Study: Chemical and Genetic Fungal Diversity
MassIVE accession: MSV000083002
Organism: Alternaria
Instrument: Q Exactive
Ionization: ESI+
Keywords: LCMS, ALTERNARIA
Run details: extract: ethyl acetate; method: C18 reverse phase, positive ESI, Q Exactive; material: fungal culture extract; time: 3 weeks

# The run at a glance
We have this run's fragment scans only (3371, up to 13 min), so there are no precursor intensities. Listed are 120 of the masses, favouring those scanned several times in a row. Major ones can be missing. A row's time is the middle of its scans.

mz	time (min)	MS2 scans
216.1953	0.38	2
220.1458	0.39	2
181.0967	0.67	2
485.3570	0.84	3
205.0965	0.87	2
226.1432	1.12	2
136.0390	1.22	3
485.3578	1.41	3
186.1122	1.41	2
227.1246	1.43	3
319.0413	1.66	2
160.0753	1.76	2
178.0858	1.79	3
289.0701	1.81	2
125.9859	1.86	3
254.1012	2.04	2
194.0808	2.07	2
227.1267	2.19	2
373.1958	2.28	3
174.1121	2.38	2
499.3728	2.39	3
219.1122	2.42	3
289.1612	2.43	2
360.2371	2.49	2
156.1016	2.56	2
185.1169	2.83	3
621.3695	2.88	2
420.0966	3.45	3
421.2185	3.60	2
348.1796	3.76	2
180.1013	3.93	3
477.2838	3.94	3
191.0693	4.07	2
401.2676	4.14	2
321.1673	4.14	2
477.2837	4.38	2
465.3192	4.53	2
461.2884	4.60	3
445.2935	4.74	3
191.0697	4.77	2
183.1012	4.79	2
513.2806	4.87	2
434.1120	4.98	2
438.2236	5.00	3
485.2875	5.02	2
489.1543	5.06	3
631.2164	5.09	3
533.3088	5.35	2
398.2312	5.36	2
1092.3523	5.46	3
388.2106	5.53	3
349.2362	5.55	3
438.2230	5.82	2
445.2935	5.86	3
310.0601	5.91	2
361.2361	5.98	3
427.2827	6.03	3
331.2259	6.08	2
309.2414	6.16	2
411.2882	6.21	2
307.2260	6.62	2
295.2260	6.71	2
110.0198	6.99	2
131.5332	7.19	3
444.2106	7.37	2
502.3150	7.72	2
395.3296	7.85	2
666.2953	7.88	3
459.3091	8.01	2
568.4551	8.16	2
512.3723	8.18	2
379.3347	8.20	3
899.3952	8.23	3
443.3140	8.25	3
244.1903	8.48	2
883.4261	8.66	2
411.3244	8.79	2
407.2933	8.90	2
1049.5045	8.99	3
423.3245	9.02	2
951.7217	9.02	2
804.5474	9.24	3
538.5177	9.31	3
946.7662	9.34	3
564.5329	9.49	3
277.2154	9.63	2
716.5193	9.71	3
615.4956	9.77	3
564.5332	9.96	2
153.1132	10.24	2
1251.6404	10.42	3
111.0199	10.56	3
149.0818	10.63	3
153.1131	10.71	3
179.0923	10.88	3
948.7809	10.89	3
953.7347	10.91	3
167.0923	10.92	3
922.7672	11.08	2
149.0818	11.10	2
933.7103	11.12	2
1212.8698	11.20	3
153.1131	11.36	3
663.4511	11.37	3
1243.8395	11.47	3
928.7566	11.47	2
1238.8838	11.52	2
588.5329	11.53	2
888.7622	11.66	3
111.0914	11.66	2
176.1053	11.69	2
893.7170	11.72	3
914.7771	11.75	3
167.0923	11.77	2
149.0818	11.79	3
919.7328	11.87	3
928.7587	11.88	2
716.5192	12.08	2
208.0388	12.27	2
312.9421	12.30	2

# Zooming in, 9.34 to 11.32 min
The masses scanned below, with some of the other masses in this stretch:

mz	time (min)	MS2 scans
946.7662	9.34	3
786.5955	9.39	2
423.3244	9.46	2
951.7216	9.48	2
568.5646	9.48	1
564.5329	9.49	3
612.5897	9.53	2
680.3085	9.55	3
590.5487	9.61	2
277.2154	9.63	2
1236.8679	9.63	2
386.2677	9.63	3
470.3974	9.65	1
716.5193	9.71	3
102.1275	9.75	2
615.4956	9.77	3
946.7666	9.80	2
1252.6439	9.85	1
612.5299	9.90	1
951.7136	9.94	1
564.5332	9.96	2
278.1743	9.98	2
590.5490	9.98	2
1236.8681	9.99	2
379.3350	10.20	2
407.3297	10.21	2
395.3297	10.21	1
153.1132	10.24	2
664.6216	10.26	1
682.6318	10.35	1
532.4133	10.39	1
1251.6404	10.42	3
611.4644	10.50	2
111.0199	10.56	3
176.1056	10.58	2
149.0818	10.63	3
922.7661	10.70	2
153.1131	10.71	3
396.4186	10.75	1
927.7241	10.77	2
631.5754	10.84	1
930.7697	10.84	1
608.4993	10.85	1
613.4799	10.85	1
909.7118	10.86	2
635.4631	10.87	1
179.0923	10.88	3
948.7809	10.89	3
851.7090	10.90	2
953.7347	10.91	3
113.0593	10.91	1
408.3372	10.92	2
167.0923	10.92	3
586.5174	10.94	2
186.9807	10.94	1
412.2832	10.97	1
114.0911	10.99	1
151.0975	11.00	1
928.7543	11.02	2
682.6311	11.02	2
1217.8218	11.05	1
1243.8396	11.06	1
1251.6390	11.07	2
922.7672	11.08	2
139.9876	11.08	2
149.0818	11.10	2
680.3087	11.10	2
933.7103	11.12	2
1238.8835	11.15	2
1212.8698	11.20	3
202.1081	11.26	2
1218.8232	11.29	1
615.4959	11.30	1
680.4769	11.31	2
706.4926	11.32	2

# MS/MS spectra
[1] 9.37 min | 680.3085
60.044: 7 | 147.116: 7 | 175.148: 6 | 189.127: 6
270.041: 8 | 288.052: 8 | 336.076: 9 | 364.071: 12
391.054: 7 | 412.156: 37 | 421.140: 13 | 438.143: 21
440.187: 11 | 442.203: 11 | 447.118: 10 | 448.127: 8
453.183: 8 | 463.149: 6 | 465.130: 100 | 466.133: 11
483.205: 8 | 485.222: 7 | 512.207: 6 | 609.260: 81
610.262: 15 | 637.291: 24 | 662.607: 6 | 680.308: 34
Fragments with one fitting formula: 147.116 C11H15+, 60.044 C2H6NO+.

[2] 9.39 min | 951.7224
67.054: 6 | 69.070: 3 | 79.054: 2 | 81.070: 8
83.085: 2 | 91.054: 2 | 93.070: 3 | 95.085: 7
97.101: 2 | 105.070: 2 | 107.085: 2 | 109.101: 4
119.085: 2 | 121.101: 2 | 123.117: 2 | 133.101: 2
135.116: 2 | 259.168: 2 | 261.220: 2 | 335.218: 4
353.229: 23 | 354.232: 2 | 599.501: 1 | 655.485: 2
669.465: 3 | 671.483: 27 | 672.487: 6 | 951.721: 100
Best ion formula, uncertain: C57H100NaO9+.
Peaks:
  67.054: C5H7+
  69.070: C5H9+
  79.054: C6H7+
  81.070: C6H9+
  83.085: C6H11+
  91.054: C7H7+
  93.070: C7H9+
  95.085: C7H11+
  97.101: C7H13+
  105.070: C8H9+
  107.085: C8H11+
  109.101: C8H13+
  119.085: C9H11+
  121.101: C9H13+
  123.117: C9H15+
  133.101: C10H13+
  135.116: C10H15+
  259.168: C17H23O2+
  261.220: C18H29O+
  335.218: C18H32NaO4+
  353.229: C18H34NaO5+
  671.483: C39H68NaO7+
  951.721: C57H100NaO9+ precursor

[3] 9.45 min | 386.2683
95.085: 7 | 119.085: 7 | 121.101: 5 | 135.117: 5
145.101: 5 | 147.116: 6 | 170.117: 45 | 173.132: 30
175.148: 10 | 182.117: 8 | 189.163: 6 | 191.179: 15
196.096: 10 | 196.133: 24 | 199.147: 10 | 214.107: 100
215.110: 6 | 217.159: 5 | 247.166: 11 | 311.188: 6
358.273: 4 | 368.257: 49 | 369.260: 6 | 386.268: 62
Likely formula C24H35NO3 ([M+H]+, ion C24H36NO3+). Confidence 0.91.
Peaks:
  95.085: C7H11+
  119.085: C9H11+
  121.101: C9H13+
  135.117: C10H15+
  145.101: C11H13+
  147.116: C11H15+
  170.117: C9H16NO2+
  173.132: C13H17+
  175.148: C13H19+
  182.117: C10H16NO2+
  189.163: C14H21+
  191.179: C14H23+
  196.096: C10H14NO3+
  196.133: C11H18NO2+
  199.147: C15H19+
  217.159: C15H21O+
  358.273: C23H36NO2+ (loss of CO)
  368.257: C24H34NO2+ (loss of H2O)
  386.268: C24H36NO3+ precursor

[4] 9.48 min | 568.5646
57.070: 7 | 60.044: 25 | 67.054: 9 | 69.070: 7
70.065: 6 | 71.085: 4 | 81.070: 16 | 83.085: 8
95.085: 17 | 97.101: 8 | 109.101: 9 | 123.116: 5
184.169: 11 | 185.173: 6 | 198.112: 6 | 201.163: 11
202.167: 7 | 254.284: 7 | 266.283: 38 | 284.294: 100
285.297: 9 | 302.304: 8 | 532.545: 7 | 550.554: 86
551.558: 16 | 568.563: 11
Level 3: C36H73NO3 | [M+H]+ | Cer 36:0;O2 or isomer. Class: ceramide.
Peaks:
  95.085: C7H11+
  97.101: C7H13+
  109.101: C8H13+
  123.116: C9H15+
  254.284: C17H36N+
  266.283: C18H36N+
  284.294: C18H38NO+
  302.304: C18H40NO2+
  532.545: C36H70NO+ (loss of 2 H2O)
  550.554: C36H72NO2+ (loss of H2O)
  568.563: C36H74NO3+ precursor

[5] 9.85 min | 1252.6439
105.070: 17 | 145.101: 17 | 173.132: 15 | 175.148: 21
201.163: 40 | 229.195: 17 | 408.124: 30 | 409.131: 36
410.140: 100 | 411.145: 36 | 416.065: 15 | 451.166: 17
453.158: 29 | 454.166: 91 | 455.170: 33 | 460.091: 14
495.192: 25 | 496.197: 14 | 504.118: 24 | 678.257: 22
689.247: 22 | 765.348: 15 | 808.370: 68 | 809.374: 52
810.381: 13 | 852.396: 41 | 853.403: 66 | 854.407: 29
Fragments with one fitting formula: 173.132 C13H17+, 145.101 C11H13+, 105.070 C8H9+.

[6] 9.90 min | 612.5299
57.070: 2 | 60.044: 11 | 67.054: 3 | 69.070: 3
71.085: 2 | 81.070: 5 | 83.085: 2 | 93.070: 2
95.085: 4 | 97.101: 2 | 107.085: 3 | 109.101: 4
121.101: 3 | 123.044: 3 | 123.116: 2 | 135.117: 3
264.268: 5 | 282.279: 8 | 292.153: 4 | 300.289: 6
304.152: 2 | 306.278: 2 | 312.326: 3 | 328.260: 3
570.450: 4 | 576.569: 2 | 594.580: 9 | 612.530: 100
Likely formula C38H71NO3 ([M+Na]+, ion C38H71NNaO3+). This ion alone may not settle the call. Confidence 0.79.
Peaks:
  57.070: C4H9+
  60.044: C2H6NO+
  67.054: C5H7+
  69.070: C5H9+
  71.085: C5H11+
  81.070: C6H9+
  83.085: C6H11+
  93.070: C7H9+
  95.085: C7H11+
  97.101: C7H13+
  107.085: C8H11+
  109.101: C8H13+
  121.101: C9H13+
  123.044: C7H7O2+
  123.116: C9H15+
  135.117: C10H15+
  264.268: C18H34N+
  282.279: C18H36NO+
  300.289: C18H38NO2+
  306.278: C20H36NO+
  312.326: C20H42NO+
  328.260: C20H35NNaO+
  612.530: C38H71NNaO3+ precursor

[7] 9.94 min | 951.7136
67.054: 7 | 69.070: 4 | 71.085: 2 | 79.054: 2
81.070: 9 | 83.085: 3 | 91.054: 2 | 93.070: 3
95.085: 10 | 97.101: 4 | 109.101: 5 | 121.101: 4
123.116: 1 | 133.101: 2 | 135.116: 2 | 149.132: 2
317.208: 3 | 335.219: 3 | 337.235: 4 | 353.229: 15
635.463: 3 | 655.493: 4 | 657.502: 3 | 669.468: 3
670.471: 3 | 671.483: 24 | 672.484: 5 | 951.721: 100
Fragments with one fitting formula: 149.132 C11H17+, 135.116 C10H15+, 133.101 C10H13+, 123.116 C9H15+, 121.101 C9H13+, 109.101 C8H13+, 97.101 C7H13+, 95.085 C7H11+, 93.070 C7H9+, 91.054 C7H7+, 83.085 C6H11+, 81.070 C6H9+, 79.054 C6H7+, 71.085 C5H11+, 69.070 C5H9+, 67.054 C5H7+.

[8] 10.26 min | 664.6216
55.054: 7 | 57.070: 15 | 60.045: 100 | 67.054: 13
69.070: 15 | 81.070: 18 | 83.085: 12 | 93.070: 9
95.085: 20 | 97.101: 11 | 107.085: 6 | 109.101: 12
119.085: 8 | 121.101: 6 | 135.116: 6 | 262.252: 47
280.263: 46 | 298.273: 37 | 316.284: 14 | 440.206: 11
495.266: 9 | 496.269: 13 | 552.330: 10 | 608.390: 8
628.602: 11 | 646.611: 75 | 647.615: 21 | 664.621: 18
Likely formula C42H81NO4 ([M+H]+, ion C42H82NO4+). Confidence 0.91.
Peaks:
  55.054: C4H7+
  57.070: C4H9+
  60.045: C2H6NO+
  67.054: C5H7+
  69.070: C5H9+
  81.070: C6H9+
  83.085: C6H11+
  93.070: C7H9+
  95.085: C7H11+
  97.101: C7H13+
  107.085: C8H11+
  109.101: C8H13+
  119.085: C9H11+
  121.101: C9H13+
  135.116: C10H15+
  262.252: C18H32N+
  280.263: C18H34NO+
  298.273: C18H36NO2+
  316.284: C18H38NO3+
  628.602: C42H78NO2+ (loss of 2 H2O)
  646.611: C42H80NO3+ (loss of H2O)
  664.621: C42H82NO4+ precursor

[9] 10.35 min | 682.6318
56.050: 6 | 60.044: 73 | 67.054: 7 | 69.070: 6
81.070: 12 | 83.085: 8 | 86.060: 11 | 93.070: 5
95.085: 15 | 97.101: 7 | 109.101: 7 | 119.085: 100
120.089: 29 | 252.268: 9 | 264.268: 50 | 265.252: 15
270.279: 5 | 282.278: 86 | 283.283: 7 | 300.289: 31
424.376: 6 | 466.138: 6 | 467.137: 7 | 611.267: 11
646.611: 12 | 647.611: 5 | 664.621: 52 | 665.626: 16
Likely formula C42H83NO5 ([M+H]+, ion C42H84NO5+). Confidence 0.93. Likely class: Sphingolipids.
Peaks:
  56.050: C3H6N+
  60.044: C2H6NO+
  67.054: C5H7+
  69.070: C5H9+
  81.070: C6H9+
  83.085: C6H11+
  86.060: C4H8NO+
  93.070: C7H9+
  95.085: C7H11+
  97.101: C7H13+
  109.101: C8H13+
  119.085: C9H11+
  252.268: C17H34N+
  264.268: C18H34N+
  265.252: C18H33O+
  270.279: C17H36NO+
  282.278: C18H36NO+
  300.289: C18H38NO2+
  424.376: C26H50NO3+
  646.611: C42H80NO3+ (loss of 2 H2O)
  664.621: C42H82NO4+ (loss of H2O)

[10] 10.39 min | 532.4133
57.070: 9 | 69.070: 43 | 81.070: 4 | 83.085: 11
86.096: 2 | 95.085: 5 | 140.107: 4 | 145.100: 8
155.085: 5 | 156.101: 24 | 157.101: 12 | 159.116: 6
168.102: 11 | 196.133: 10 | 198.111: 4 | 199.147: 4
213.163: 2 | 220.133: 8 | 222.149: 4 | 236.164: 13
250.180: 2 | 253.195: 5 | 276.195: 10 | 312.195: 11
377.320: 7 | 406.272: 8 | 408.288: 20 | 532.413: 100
Formula only (level 4): ion C36H54NO2+; adduct uncertain.
Peaks:
  57.070: C4H9+
  69.070: C5H9+
  81.070: C6H9+
  83.085: C6H11+
  86.096: C5H12N+
  95.085: C7H11+
  140.107: C8H14NO+
  145.100: C11H13+
  155.085: C12H11+
  156.101: C8H14NO2+
  157.101: C12H13+
  159.116: C12H15+
  168.102: C9H14NO2+
  196.133: C11H18NO2+
  199.147: C15H19+
  213.163: C16H21+
  220.133: C13H18NO2+
  222.149: C13H20NO2+
  236.164: C14H22NO2+
  250.180: C15H24NO2+
  253.195: C19H25+
  276.195: C17H26NO2+
  312.195: C20H26NO2+
  377.320: C28H41+
  406.272: C27H36NO2+
  408.288: C27H38NO2+
  532.413: C36H54NO2+ precursor

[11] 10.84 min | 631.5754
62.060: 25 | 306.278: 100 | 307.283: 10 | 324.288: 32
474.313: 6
Tentative formulas, best first: C40H75N2O3+ 0.80. If right, neutral C40H74N2O3, [M+H]+. If C40H75N2O3+: assigned ions: 324.288 C20H38NO2+, 306.278 C20H36NO+, 62.060 C2H8NO+.

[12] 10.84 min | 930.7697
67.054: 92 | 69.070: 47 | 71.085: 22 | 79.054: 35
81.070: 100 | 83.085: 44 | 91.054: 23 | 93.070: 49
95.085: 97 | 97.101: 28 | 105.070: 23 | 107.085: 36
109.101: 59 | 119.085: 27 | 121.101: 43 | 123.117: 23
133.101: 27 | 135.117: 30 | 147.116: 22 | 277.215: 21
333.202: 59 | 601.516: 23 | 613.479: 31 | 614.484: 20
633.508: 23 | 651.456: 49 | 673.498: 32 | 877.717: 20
Likely formula C57H100O8 ([M+NH4]+, ion C57H104NO8+). Confidence 0.85.
Peaks:
  67.054: C5H7+
  69.070: C5H9+
  71.085: C5H11+
  79.054: C6H7+
  81.070: C6H9+
  83.085: C6H11+
  91.054: C7H7+
  93.070: C7H9+
  95.085: C7H11+
  97.101: C7H13+
  105.070: C8H9+
  107.085: C8H11+
  109.101: C8H13+
  119.085: C9H11+
  121.101: C9H13+
  123.117: C9H15+
  133.101: C10H13+
  135.117: C10H15+
  147.116: C11H15+
  277.215: C18H29O2+
  601.516: C39H69O4+
  613.479: C39H65O5+
  633.508: C39H69O6+

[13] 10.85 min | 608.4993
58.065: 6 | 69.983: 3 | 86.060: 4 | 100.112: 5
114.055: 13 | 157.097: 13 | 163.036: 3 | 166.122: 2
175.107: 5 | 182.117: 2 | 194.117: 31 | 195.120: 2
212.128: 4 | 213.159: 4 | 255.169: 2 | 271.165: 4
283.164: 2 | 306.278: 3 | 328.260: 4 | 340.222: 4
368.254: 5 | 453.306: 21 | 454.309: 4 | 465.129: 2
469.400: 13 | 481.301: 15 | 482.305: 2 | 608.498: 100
Best ion formula, uncertain: C38H67NNaO3+. Confidence 0.52.
Peaks:
  58.065: C3H8N+
  86.060: C4H8NO+
  100.112: C6H14N+
  114.055: C5H8NO2+
  163.036: C7H8NaO3+
  166.122: C10H16NO+
  182.117: C10H16NO2+
  194.117: C11H16NO2+
  212.128: C11H18NO3+
  306.278: C20H36NO+
  328.260: C20H35NNaO+
  368.254: C22H35NNaO2+
  469.400: C30H54NaO2+
  608.498: C38H67NNaO3+ precursor
Structure candidates for C38H67NO3 [M+Na]+, most likely first:
  0.13 CCCCCC=CCC=CCCCCCCCC(=O)NCCOC(=O)CCCCCCCC=CCC=CCCCCC (in silico)
  0.87 other

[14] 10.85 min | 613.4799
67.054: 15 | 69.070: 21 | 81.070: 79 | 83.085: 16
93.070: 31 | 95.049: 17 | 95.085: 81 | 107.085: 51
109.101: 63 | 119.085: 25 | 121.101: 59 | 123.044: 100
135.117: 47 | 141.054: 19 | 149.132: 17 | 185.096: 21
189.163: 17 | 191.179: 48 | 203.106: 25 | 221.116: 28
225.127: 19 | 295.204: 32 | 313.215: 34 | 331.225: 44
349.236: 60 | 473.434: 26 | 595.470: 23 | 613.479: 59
Best ion formula, uncertain: C37H66NaO5+. This ion alone may not settle the call. Confidence 0.74.
Peaks:
  67.054: C5H7+
  69.070: C5H9+
  81.070: C6H9+
  83.085: C6H11+
  93.070: C7H9+
  95.049: C6H7O+
  95.085: C7H11+
  107.085: C8H11+
  109.101: C8H13+
  119.085: C9H11+
  121.101: C9H13+
  123.044: C7H7O2+
  135.117: C10H15+
  141.054: C7H9O3+
  149.132: C11H17+
  185.096: C13H13O+
  189.163: C14H21+
  191.179: C14H23+
  203.106: C13H15O2+
  221.116: C13H17O3+
  225.127: C16H17O+
  295.204: C21H27O+
  313.215: C21H29O2+
  331.225: C21H31O3+
  349.236: C21H33O4+
  473.434: C32H57O2+
  595.470: C37H64NaO4+ (loss of H2O)
  613.479: C37H66NaO5+ precursor

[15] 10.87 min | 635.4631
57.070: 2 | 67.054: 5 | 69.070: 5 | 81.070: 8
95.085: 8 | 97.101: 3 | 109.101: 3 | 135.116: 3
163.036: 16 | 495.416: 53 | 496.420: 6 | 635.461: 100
Fragments with one fitting formula: 109.101 C8H13+, 97.101 C7H13+, 95.085 C7H11+, 81.070 C6H9+, 69.070 C5H9+, 67.054 C5H7+.

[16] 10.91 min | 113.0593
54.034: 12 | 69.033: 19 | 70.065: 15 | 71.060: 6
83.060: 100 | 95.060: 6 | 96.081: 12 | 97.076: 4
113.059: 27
Fragments with one fitting formula: 83.060 C4H7N2+, 71.060 C3H7N2+, 69.033 C4H5O+, 54.034 C3H4N+.

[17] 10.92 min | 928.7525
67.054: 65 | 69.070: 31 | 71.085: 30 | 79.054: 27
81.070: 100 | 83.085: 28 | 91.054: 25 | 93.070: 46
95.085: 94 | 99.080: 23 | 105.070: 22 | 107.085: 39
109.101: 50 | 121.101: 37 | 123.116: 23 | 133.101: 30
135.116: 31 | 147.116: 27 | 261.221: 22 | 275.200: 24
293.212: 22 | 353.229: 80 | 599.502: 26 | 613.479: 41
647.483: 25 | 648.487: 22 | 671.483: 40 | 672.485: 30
Best ion formula, uncertain: C57H102NO8+. Confidence 0.88.
Peaks:
  67.054: C5H7+
  69.070: C5H9+
  71.085: C5H11+
  79.054: C6H7+
  81.070: C6H9+
  83.085: C6H11+
  91.054: C7H7+
  93.070: C7H9+
  95.085: C7H11+
  99.080: C6H11O+
  105.070: C8H9+
  107.085: C8H11+
  109.101: C8H13+
  121.101: C9H13+
  123.116: C9H15+
  133.101: C10H13+
  135.116: C10H15+
  147.116: C11H15+
  261.221: C18H29O+
  275.200: C18H27O2+
  293.212: C21H27N+•
  599.502: C39H67O4+

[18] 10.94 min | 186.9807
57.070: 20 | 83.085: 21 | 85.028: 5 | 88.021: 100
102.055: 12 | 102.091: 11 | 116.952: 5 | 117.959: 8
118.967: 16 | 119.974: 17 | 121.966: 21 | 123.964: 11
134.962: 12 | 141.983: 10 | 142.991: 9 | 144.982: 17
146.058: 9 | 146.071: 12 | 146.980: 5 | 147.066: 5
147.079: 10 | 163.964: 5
Reads as inorganic or metal-containing ion. A better scan would help confirm this. Confidence 0.78.

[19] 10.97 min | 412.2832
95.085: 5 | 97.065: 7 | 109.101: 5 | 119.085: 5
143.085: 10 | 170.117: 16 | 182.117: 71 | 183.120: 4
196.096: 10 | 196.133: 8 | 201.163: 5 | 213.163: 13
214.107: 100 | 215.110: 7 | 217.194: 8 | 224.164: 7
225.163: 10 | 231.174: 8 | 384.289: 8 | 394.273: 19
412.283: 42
Ion formula C26H38NO3+; adduct and structure open. Confidence 0.99. Likely class: Prenol lipids.
Peaks:
  95.085: C7H11+
  97.065: C6H9O+
  109.101: C8H13+
  119.085: C9H11+
  143.085: C11H11+
  170.117: C9H16NO2+
  182.117: C10H16NO2+
  196.096: C10H14NO3+
  196.133: C11H18NO2+
  201.163: C15H21+
  213.163: C16H21+
  217.194: C16H25+
  224.164: C13H22NO2+
  225.163: C17H21+
  231.174: C16H23O+
  384.289: C25H38NO2+ (loss of CO)
  394.273: C26H36NO2+ (loss of H2O)
  412.283: C26H38NO3+ precursor

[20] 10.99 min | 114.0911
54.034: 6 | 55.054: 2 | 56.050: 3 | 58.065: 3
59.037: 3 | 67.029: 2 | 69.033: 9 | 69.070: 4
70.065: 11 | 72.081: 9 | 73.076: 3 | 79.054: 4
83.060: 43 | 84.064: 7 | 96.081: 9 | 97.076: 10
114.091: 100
Likely formula C6H11NO ([M+H]+, ion C6H12NO+).

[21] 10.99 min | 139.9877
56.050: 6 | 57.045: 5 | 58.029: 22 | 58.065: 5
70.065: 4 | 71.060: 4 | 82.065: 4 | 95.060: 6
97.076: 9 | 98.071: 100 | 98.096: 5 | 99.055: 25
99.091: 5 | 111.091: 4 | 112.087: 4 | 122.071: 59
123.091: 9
No annotation.

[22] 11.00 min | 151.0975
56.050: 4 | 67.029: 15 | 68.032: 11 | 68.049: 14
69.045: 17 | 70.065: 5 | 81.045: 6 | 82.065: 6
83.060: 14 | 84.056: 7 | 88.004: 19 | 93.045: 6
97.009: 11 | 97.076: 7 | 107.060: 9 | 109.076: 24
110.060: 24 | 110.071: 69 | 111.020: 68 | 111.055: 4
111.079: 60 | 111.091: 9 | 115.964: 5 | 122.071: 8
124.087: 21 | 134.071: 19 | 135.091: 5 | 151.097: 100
Best ion formula, uncertain: C7H11N4+. Confidence 0.58.
Peaks:
  56.050: C3H6N+ (loss of C4H5N3)
  67.029: C3H3N2+ (loss of C4H8N2)
  68.049: C4H6N+ (loss of C3H5N3)
  69.045: C3H5N2+ (loss of C4H6N2)
  70.065: C4H8N+ (loss of C3H3N3)
  81.045: C4H5N2+ (loss of C3H6N2)
  82.065: C5H8N+ (loss of C2H3N3)
  83.060: C4H7N2+ (loss of C3H4N2)
  84.056: C3H6N3+ (loss of C4H5N)
  93.045: C5H5N2+ (loss of C2H6N2)
  97.076: C5H9N2+ (loss of C2H2N2)
  107.060: C6H7N2+ (loss of CH4N2)
  109.076: C6H9N2+ (loss of CH2N2)
  110.071: C5H8N3+ (loss of C2H3N)
  111.091: C6H11N2+ (loss of CN2)
  122.071: C6H8N3+ (loss of CH3N)
  124.087: C6H10N3+ (loss of HCN)
  134.071: C7H8N3+ (loss of NH3)
  151.097: C7H11N4+ precursor

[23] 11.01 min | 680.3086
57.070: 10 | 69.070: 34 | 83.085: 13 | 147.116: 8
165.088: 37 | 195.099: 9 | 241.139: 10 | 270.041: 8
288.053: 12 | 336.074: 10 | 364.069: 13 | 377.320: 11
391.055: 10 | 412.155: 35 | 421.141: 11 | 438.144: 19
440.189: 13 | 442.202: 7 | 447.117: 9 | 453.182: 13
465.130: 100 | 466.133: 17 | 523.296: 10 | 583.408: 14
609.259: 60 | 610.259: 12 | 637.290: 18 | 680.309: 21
Fragments with one fitting formula: 147.116 C11H15+, 83.085 C6H11+, 69.070 C5H9+, 57.070 C4H9+.

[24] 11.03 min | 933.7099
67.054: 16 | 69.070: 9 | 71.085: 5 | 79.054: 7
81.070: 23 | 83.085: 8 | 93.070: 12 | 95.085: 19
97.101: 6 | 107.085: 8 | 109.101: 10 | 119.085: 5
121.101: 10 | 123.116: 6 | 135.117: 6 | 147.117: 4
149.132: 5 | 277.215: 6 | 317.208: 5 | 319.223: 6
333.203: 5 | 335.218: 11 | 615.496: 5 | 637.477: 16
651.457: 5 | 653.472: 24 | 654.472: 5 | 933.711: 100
Best ion formula, uncertain: C57H98NaO8+.
Peaks:
  67.054: C5H7+
  69.070: C5H9+
  71.085: C5H11+
  79.054: C6H7+
  81.070: C6H9+
  83.085: C6H11+
  93.070: C7H9+
  95.085: C7H11+
  97.101: C7H13+
  107.085: C8H11+
  109.101: C8H13+
  119.085: C9H11+
  121.101: C9H13+
  123.116: C9H15+
  135.117: C10H15+
  147.117: C11H15+
  149.132: C11H17+
  277.215: C18H29O2+
  317.208: C18H30NaO3+
  319.223: C18H32NaO3+
  333.203: C18H30NaO4+
  335.218: C18H32NaO4+
  637.477: C39H66NaO5+
  651.457: C39H64NaO6+
  653.472: C39H66NaO6+
  933.711: C57H98NaO8+ precursor

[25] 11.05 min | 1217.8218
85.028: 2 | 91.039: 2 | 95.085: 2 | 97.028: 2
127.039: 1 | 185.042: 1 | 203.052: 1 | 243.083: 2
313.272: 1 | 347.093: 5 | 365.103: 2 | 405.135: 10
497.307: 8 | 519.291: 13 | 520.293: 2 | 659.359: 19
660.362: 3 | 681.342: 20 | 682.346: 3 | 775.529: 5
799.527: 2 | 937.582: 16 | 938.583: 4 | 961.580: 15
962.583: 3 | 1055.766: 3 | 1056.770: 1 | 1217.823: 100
Best ion formula, uncertain: C64H122NaO17S+. This ion alone may not settle the call.

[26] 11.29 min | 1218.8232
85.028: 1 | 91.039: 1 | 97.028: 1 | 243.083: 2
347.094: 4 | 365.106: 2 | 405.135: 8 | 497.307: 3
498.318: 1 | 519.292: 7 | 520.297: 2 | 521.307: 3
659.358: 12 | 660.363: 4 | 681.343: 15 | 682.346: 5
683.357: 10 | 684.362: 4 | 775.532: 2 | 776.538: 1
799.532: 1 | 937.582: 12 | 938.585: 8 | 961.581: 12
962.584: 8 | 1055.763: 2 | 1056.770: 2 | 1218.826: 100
Mass differences fit C6H10O5 to 1056.770. Fragments with one fitting formula: 97.028 C5H5O2+, 91.039 C3H7O3+, 85.028 C4H5O2+.

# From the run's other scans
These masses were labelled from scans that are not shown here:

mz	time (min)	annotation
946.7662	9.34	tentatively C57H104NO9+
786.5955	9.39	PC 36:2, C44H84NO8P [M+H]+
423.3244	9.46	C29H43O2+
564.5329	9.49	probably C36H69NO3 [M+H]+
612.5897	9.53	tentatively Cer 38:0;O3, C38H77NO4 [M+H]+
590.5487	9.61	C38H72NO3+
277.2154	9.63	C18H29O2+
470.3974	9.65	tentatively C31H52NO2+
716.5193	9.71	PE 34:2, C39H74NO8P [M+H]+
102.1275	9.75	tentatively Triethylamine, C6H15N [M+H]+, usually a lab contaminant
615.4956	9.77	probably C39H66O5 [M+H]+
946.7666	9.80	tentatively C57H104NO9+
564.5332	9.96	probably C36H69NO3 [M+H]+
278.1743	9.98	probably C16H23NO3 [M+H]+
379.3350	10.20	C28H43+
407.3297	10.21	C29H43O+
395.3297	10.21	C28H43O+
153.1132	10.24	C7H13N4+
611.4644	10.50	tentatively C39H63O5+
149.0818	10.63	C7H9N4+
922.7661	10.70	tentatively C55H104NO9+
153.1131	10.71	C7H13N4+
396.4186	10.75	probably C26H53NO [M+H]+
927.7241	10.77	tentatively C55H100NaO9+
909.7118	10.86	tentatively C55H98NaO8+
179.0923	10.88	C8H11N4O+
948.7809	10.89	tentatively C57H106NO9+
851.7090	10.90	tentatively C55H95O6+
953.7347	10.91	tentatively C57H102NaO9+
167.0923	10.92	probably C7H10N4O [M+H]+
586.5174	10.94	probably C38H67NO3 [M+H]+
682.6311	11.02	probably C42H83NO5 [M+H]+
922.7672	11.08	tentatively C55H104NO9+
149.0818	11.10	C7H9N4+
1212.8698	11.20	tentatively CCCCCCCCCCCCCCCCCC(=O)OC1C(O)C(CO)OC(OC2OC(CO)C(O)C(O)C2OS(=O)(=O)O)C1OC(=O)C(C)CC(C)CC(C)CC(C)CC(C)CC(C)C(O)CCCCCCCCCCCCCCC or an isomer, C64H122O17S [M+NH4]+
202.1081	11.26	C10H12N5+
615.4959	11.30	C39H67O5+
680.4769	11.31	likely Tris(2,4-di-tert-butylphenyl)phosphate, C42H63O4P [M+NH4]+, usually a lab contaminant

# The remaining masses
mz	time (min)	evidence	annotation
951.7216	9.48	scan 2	tentatively C57H100NaO9+
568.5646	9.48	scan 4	tentatively Cer 36:0;O2 or an isomer, C36H73NO3 [M+H]+
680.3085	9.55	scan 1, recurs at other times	unlabelled (perhaps background, or a peak's tail)
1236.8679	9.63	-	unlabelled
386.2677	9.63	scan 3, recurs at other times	probably C24H35NO3 [M+H]+ (perhaps background, or a peak's tail)
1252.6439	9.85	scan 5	unlabelled
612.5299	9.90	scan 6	probably C38H71NO3 [M+Na]+
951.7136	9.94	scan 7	unlabelled
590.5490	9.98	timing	probably [M+H]+ of the molecule that gives 612.5299 (C38H71NO3)
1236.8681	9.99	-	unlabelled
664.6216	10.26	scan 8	probably C42H81NO4 [M+H]+
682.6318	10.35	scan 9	probably C42H83NO5 [M+H]+
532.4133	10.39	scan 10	C36H54NO2+
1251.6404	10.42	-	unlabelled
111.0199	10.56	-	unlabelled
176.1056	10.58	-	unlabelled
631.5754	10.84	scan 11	unlabelled
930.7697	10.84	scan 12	probably C57H100O8 [M+NH4]+
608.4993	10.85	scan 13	tentatively C38H67NNaO3+
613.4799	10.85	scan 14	tentatively C37H66NaO5+
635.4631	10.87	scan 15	unlabelled
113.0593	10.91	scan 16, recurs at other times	unlabelled (perhaps background, or a peak's tail)
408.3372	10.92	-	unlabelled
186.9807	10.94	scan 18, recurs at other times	probably an inorganic or metal-containing ion (perhaps background, or a peak's tail)
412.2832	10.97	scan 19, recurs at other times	C26H38NO3+ (perhaps background, or a peak's tail)
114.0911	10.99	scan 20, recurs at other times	probably C6H11NO [M+H]+ (perhaps background, or a peak's tail)
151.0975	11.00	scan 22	tentatively C7H11N4+
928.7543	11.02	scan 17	tentatively C57H102NO8+
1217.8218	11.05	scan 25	tentatively C64H122NaO17S+
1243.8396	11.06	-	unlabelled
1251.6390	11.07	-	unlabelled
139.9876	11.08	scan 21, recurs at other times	unlabelled (perhaps background, or a peak's tail)
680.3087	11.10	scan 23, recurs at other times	unlabelled (perhaps background, or a peak's tail)
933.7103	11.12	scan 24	tentatively C57H98NaO8+
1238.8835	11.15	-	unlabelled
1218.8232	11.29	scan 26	unlabelled
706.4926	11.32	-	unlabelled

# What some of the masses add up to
- At 9.90 min, 2 masses probably come from one molecule, C38H71NO3: 612.5299 [M+Na]+ and 590.5490 [M+H]+.